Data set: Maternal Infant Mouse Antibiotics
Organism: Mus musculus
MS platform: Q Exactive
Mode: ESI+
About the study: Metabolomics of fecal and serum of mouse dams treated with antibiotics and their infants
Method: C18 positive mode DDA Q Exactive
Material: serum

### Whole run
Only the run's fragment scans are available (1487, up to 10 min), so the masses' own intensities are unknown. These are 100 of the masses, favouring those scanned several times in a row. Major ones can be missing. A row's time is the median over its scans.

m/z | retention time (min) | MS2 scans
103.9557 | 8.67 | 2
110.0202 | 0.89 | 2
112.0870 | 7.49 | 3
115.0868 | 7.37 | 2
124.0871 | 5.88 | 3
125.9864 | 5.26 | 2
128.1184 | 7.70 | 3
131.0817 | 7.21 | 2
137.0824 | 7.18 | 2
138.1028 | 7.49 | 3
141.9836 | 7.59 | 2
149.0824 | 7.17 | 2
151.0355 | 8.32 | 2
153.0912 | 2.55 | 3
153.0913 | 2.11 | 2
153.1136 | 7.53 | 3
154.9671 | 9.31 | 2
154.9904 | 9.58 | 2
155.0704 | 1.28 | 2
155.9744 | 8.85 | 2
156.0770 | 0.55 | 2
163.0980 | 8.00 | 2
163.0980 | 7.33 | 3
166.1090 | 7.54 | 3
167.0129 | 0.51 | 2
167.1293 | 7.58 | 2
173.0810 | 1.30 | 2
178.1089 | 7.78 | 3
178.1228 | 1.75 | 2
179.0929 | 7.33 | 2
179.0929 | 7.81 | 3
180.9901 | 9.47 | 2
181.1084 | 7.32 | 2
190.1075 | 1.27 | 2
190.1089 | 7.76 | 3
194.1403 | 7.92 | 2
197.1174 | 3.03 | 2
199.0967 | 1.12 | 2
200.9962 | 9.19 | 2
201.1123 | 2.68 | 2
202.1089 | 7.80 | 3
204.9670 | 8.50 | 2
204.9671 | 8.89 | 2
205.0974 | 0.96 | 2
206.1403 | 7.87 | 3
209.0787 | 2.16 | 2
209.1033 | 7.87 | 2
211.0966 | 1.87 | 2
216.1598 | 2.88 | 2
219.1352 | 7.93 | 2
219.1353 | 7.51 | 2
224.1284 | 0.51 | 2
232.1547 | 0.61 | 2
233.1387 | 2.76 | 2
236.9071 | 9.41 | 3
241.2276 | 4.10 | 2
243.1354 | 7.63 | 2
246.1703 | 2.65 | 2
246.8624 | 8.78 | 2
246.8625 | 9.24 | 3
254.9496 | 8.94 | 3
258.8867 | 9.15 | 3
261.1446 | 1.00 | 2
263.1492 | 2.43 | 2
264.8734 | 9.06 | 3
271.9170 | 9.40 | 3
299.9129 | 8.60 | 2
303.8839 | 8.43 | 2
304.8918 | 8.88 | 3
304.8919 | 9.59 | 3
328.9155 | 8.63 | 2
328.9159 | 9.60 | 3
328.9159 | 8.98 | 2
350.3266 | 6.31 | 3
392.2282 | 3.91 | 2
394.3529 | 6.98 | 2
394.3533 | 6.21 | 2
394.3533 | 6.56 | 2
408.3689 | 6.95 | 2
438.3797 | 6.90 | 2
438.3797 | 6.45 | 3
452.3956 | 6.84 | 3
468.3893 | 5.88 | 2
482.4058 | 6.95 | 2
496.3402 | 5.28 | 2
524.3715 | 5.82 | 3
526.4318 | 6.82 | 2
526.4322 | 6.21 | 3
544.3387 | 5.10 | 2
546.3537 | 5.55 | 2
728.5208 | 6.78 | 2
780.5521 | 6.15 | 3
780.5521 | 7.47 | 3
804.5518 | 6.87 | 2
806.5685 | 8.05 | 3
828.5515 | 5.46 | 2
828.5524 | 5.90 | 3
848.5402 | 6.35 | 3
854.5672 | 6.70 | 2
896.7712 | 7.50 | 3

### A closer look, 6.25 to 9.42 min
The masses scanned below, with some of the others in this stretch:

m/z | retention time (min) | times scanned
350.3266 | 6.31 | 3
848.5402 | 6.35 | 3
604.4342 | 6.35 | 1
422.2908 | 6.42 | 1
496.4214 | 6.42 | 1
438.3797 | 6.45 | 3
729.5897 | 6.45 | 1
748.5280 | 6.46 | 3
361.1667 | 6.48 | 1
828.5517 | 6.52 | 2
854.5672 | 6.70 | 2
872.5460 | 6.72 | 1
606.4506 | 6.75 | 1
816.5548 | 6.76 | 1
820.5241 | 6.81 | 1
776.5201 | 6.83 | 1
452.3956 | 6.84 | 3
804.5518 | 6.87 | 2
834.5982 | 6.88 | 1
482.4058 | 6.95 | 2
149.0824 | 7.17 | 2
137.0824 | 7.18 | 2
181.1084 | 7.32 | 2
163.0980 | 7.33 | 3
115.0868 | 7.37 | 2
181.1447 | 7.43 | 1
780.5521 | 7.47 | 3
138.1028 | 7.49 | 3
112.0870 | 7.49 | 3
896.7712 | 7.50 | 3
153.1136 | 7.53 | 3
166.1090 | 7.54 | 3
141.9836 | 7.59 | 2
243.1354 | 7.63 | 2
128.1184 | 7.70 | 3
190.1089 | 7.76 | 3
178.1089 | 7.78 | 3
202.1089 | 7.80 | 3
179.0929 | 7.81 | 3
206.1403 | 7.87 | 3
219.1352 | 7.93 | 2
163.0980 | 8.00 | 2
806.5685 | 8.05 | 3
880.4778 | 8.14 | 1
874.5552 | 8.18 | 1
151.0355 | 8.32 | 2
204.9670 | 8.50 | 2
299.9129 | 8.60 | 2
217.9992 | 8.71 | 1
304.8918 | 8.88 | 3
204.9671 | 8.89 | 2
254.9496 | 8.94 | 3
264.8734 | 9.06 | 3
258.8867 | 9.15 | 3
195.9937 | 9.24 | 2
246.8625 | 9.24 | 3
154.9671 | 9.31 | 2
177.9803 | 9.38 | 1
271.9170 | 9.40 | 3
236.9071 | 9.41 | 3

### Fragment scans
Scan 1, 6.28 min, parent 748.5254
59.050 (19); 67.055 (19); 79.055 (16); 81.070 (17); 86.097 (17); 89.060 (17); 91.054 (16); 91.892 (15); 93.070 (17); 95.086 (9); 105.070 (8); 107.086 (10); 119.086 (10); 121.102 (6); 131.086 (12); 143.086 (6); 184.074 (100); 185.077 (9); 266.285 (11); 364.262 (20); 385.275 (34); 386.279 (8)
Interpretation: Formula only (level 4): ion C43H75NO7P+; adduct uncertain.
Fragment ions:
385.275 C25H37O3+
364.262 C18H39NO4P+
266.285 C18H36N+
184.074 C5H15NO4P+
143.086 C11H11+
131.086 C10H11+
121.102 C9H13+
119.086 C9H11+
107.086 C8H11+
105.070 C8H9+
95.086 C7H11+
93.070 C7H9+
91.054 C7H7+
86.097 C5H12N+
81.070 C6H9+
79.055 C6H7+
67.055 C5H7+
59.050 C3H7O+

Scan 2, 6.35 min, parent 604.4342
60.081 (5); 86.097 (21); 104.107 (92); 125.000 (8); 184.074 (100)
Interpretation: Level 3: LPC 24:2 | C32H62NO7P | [M+H]+. Double-bond position and branching are not determined.
Fragment ions:
184.074 C5H15NO4P+
125.000 C2H6O4P+
104.107 C5H14NO+
86.097 C5H12N+
60.081 C3H10N+

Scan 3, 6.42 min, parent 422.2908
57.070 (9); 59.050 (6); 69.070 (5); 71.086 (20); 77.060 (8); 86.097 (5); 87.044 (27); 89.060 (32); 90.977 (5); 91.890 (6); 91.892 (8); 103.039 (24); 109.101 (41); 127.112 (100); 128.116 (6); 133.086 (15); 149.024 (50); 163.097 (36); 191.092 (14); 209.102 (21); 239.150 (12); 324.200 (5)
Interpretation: Composition C24H40NO5+; not identified further. Confidence 0.94.
Fragment ions:
191.092 C8H15O5+
163.097 C7H15O4+
149.024 C8H5O3+
127.112 C8H15O+
109.101 C8H13+
103.039 C4H7O3+
87.044 C4H7O2+
77.060 C3H9O2+
71.086 C5H11+
69.070 C5H9+
59.050 C3H7O+
57.070 C4H9+
Chance of each structure for C24H36O5 [M+NH4]+:
0.11 CCCCC(CC)COC(=O)c1ccccc1C(=O)OCC(CC)CCC(C)=O (in silico)
0.89 other

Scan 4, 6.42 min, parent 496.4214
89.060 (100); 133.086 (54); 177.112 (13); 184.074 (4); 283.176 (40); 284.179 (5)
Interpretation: C26H58NO7+; most likely C26H54O7 as [M+NH4]+. No structure assigned. Confidence 0.91. Class: Organooxygen compounds.
Fragment ions:
283.176 C12H27O7+

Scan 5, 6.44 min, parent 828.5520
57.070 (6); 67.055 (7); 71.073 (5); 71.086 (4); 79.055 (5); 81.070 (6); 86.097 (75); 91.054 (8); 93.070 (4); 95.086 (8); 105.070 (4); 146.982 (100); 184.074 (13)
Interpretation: Tentatively the lipid PC 38:6 (C46H80NO8P, [M+Na]+). Confidence 0.58.
Fragment ions:
146.982 C2H5NaO4P+
105.070 C8H9+
95.086 C7H11+
93.070 C7H9+
91.054 C7H7+
86.097 C5H12N+
81.070 C6H9+
79.055 C6H7+
71.086 C5H11+
67.055 C5H7+
57.070 C4H9+

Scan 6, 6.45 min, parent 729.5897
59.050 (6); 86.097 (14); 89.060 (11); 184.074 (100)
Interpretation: Fragments are those of a sphingomyelin. Mass fits SM 36:2;O2, C41H81N2O6P, as [M+H]+. Only the total of carbons and double bonds is known.
Fragment ions:
184.074 C5H15NO4P+
86.097 C5H12N+
59.050 C3H7O+

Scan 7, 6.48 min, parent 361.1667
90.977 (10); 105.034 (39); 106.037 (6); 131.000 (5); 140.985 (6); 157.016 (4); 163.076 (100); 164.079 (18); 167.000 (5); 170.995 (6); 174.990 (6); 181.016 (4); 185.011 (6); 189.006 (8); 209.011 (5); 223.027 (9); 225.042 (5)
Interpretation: Probably not a sample metabolite as such: calcium adduct ion, CaC17H27N3O3+. Confidence 0.55.

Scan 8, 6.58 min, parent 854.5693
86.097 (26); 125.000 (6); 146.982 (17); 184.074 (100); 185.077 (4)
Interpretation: [M+H]+ of PC 42:10, C50H80NO8P. Confidence 0.96.
Fragment ions:
184.074 C5H15NO4P+
125.000 C2H6O4P+
86.097 C5H12N+

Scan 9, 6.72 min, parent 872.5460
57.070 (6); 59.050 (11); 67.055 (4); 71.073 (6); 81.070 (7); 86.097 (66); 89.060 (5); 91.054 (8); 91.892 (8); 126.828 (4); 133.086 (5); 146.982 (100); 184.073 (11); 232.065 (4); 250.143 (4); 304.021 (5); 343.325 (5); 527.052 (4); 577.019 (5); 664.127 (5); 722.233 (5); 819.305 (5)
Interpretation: Fragments with one fitting formula: 91.054 C7H7+, 89.060 C4H9O2+, 86.097 C5H12N+, 81.070 C6H9+, 59.050 C3H7O+, 57.070 C4H9+.

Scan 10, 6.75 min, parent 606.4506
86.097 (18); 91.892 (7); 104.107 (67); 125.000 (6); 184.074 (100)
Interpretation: lysophosphatidylcholine; LPC 24:1; C32H64NO7P; [M+H]+.
Fragment ions:
184.074 C5H15NO4P+
125.000 C2H6O4P+
104.107 C5H14NO+
86.097 C5H12N+

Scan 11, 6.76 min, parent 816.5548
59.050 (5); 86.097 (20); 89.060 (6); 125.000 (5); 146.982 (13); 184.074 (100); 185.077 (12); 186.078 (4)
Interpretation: Fragments with one fitting formula: 89.060 C4H9O2+, 86.097 C5H12N+.

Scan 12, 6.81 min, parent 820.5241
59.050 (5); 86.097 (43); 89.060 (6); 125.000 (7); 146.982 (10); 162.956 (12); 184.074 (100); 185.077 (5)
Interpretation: Ion formula probably C42H81KNNaO8P+. This ion alone may not settle the call. Confidence 0.57.
Fragment ions:
146.982 C2H5NaO4P+
86.097 C5H12N+
59.050 C3H7O+

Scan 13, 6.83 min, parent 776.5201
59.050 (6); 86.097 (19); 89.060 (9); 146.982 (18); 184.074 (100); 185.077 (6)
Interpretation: Composition C42H76NNaO8P+; not identified further. Confidence 0.99. Class: Glycerophospholipids.
Fragment ions:
146.982 C2H5NaO4P+
86.097 C5H12N+
59.050 C3H7O+

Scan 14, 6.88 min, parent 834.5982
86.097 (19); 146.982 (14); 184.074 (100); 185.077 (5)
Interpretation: [M+H]+ of PC 40:6, C48H84NO8P. Confidence 0.97.
Fragment ions:
184.074 C5H15NO4P+
86.097 C5H12N+

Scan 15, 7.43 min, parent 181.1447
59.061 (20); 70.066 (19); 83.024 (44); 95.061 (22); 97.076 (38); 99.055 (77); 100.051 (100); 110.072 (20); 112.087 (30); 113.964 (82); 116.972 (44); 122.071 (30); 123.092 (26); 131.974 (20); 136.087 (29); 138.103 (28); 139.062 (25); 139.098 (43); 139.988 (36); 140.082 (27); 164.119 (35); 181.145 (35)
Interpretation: Ion formula probably C9H17N4+. This spectrum alone may not be enough to confirm it.

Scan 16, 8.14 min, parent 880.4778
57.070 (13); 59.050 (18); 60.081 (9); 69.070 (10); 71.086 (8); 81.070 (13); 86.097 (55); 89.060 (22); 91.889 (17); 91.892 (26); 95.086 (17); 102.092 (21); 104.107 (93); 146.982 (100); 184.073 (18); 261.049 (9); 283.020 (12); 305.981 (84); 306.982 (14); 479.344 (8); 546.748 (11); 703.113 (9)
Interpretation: Fragments with one fitting formula: 104.107 C5H14NO+, 102.092 C5H12NO+, 95.086 C7H11+, 89.060 C4H9O2+, 86.097 C5H12N+, 81.070 C6H9+, 71.086 C5H11+, 69.070 C5H9+, 60.081 C3H10N+, 59.050 C3H7O+, 57.070 C4H9+. Often a marker: 104.107 (choline), 89.060 (polyethylene glycol unit); isomers are possible.

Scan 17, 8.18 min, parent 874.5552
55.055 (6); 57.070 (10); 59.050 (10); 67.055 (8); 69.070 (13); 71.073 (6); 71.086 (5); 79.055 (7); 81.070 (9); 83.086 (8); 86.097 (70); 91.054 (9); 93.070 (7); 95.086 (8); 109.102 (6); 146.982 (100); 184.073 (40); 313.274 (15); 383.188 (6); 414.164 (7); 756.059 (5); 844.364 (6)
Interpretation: Fragments with one fitting formula: 109.102 C8H13+, 95.086 C7H11+, 93.070 C7H9+, 91.054 C7H7+, 86.097 C5H12N+, 83.086 C6H11+, 81.070 C6H9+, 79.055 C6H7+, 71.086 C5H11+, 69.070 C5H9+, 67.055 C5H7+, 59.050 C3H7O+, 55.055 C4H7+.

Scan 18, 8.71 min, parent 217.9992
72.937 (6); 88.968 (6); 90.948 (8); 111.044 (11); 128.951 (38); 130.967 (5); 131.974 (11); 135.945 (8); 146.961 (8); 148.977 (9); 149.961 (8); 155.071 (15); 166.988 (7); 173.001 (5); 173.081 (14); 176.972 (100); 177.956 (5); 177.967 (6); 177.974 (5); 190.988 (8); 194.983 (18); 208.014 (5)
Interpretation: Likely inorganic or metal-containing ion. Confidence 0.80.

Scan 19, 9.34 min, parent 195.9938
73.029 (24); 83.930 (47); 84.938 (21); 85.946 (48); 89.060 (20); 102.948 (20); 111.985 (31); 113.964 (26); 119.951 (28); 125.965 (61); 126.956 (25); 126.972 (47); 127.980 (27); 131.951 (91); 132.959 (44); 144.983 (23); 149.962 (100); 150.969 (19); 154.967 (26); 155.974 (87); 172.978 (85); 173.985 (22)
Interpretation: Likely inorganic or metal-containing ion. Confidence 0.80.

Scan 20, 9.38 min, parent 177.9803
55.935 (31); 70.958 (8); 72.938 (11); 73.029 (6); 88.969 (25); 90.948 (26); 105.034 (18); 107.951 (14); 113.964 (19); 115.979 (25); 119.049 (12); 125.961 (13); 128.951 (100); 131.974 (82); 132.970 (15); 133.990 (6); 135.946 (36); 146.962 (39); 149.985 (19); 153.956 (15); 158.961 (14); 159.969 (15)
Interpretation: Likely inorganic or metal-containing ion. Confidence 0.80.

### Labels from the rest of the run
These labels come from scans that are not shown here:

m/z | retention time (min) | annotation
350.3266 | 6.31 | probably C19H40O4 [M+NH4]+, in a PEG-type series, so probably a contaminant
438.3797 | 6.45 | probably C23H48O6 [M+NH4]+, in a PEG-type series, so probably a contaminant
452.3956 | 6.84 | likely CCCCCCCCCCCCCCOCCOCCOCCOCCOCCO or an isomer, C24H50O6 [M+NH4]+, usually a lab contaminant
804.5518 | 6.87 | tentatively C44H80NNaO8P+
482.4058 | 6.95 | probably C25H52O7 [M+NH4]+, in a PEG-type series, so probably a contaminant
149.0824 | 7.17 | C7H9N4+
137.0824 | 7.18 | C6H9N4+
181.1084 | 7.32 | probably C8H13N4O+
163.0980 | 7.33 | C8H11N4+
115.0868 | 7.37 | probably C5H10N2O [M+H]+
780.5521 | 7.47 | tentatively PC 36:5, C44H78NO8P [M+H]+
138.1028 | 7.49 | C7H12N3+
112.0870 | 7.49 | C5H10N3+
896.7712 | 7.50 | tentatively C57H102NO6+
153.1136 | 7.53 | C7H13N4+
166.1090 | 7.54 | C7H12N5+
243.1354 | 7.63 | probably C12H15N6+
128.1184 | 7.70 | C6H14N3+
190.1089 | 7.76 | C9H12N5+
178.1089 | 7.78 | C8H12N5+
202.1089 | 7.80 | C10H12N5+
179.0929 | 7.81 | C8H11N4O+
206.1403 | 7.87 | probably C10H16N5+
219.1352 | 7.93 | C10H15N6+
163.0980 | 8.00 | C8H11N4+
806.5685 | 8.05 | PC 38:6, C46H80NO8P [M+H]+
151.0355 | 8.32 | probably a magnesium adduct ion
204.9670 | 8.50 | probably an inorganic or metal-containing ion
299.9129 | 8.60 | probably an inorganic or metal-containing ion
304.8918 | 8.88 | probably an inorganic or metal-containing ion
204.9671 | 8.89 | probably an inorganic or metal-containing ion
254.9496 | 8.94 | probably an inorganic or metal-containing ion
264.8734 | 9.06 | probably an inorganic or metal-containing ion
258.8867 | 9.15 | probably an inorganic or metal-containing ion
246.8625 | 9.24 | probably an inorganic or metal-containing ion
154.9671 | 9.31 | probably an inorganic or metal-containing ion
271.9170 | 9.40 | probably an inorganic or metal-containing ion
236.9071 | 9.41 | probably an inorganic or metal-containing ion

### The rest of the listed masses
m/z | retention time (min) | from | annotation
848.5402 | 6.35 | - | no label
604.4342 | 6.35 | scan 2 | LPC 24:2, C32H62NO7P [M+H]+
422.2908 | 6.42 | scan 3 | C24H40NO5+
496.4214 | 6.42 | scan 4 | probably C26H54O7 [M+NH4]+, in a PEG-type series, so probably a contaminant
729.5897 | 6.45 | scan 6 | SM 36:2;O2, C41H81N2O6P [M+H]+
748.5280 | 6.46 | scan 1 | C43H75NO7P+
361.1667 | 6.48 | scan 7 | probably a calcium adduct ion
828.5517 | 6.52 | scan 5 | tentatively PC 38:6, C46H80NO8P [M+Na]+
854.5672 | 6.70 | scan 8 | PC 42:10, C50H80NO8P [M+H]+
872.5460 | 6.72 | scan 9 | no label
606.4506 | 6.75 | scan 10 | LPC 24:1, C32H64NO7P [M+H]+
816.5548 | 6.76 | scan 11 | no label
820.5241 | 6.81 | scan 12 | tentatively C42H81KNNaO8P+
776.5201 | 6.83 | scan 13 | C42H76NNaO8P+
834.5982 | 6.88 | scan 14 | PC 40:6, C48H84NO8P [M+H]+
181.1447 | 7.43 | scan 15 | tentatively C9H17N4+
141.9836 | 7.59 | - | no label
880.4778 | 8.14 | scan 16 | no label
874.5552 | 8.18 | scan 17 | no label
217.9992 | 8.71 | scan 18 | probably an inorganic or metal-containing ion
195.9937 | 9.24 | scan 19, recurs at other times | probably an inorganic or metal-containing ion (perhaps background, or a peak's tail)
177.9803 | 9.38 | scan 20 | probably an inorganic or metal-containing ion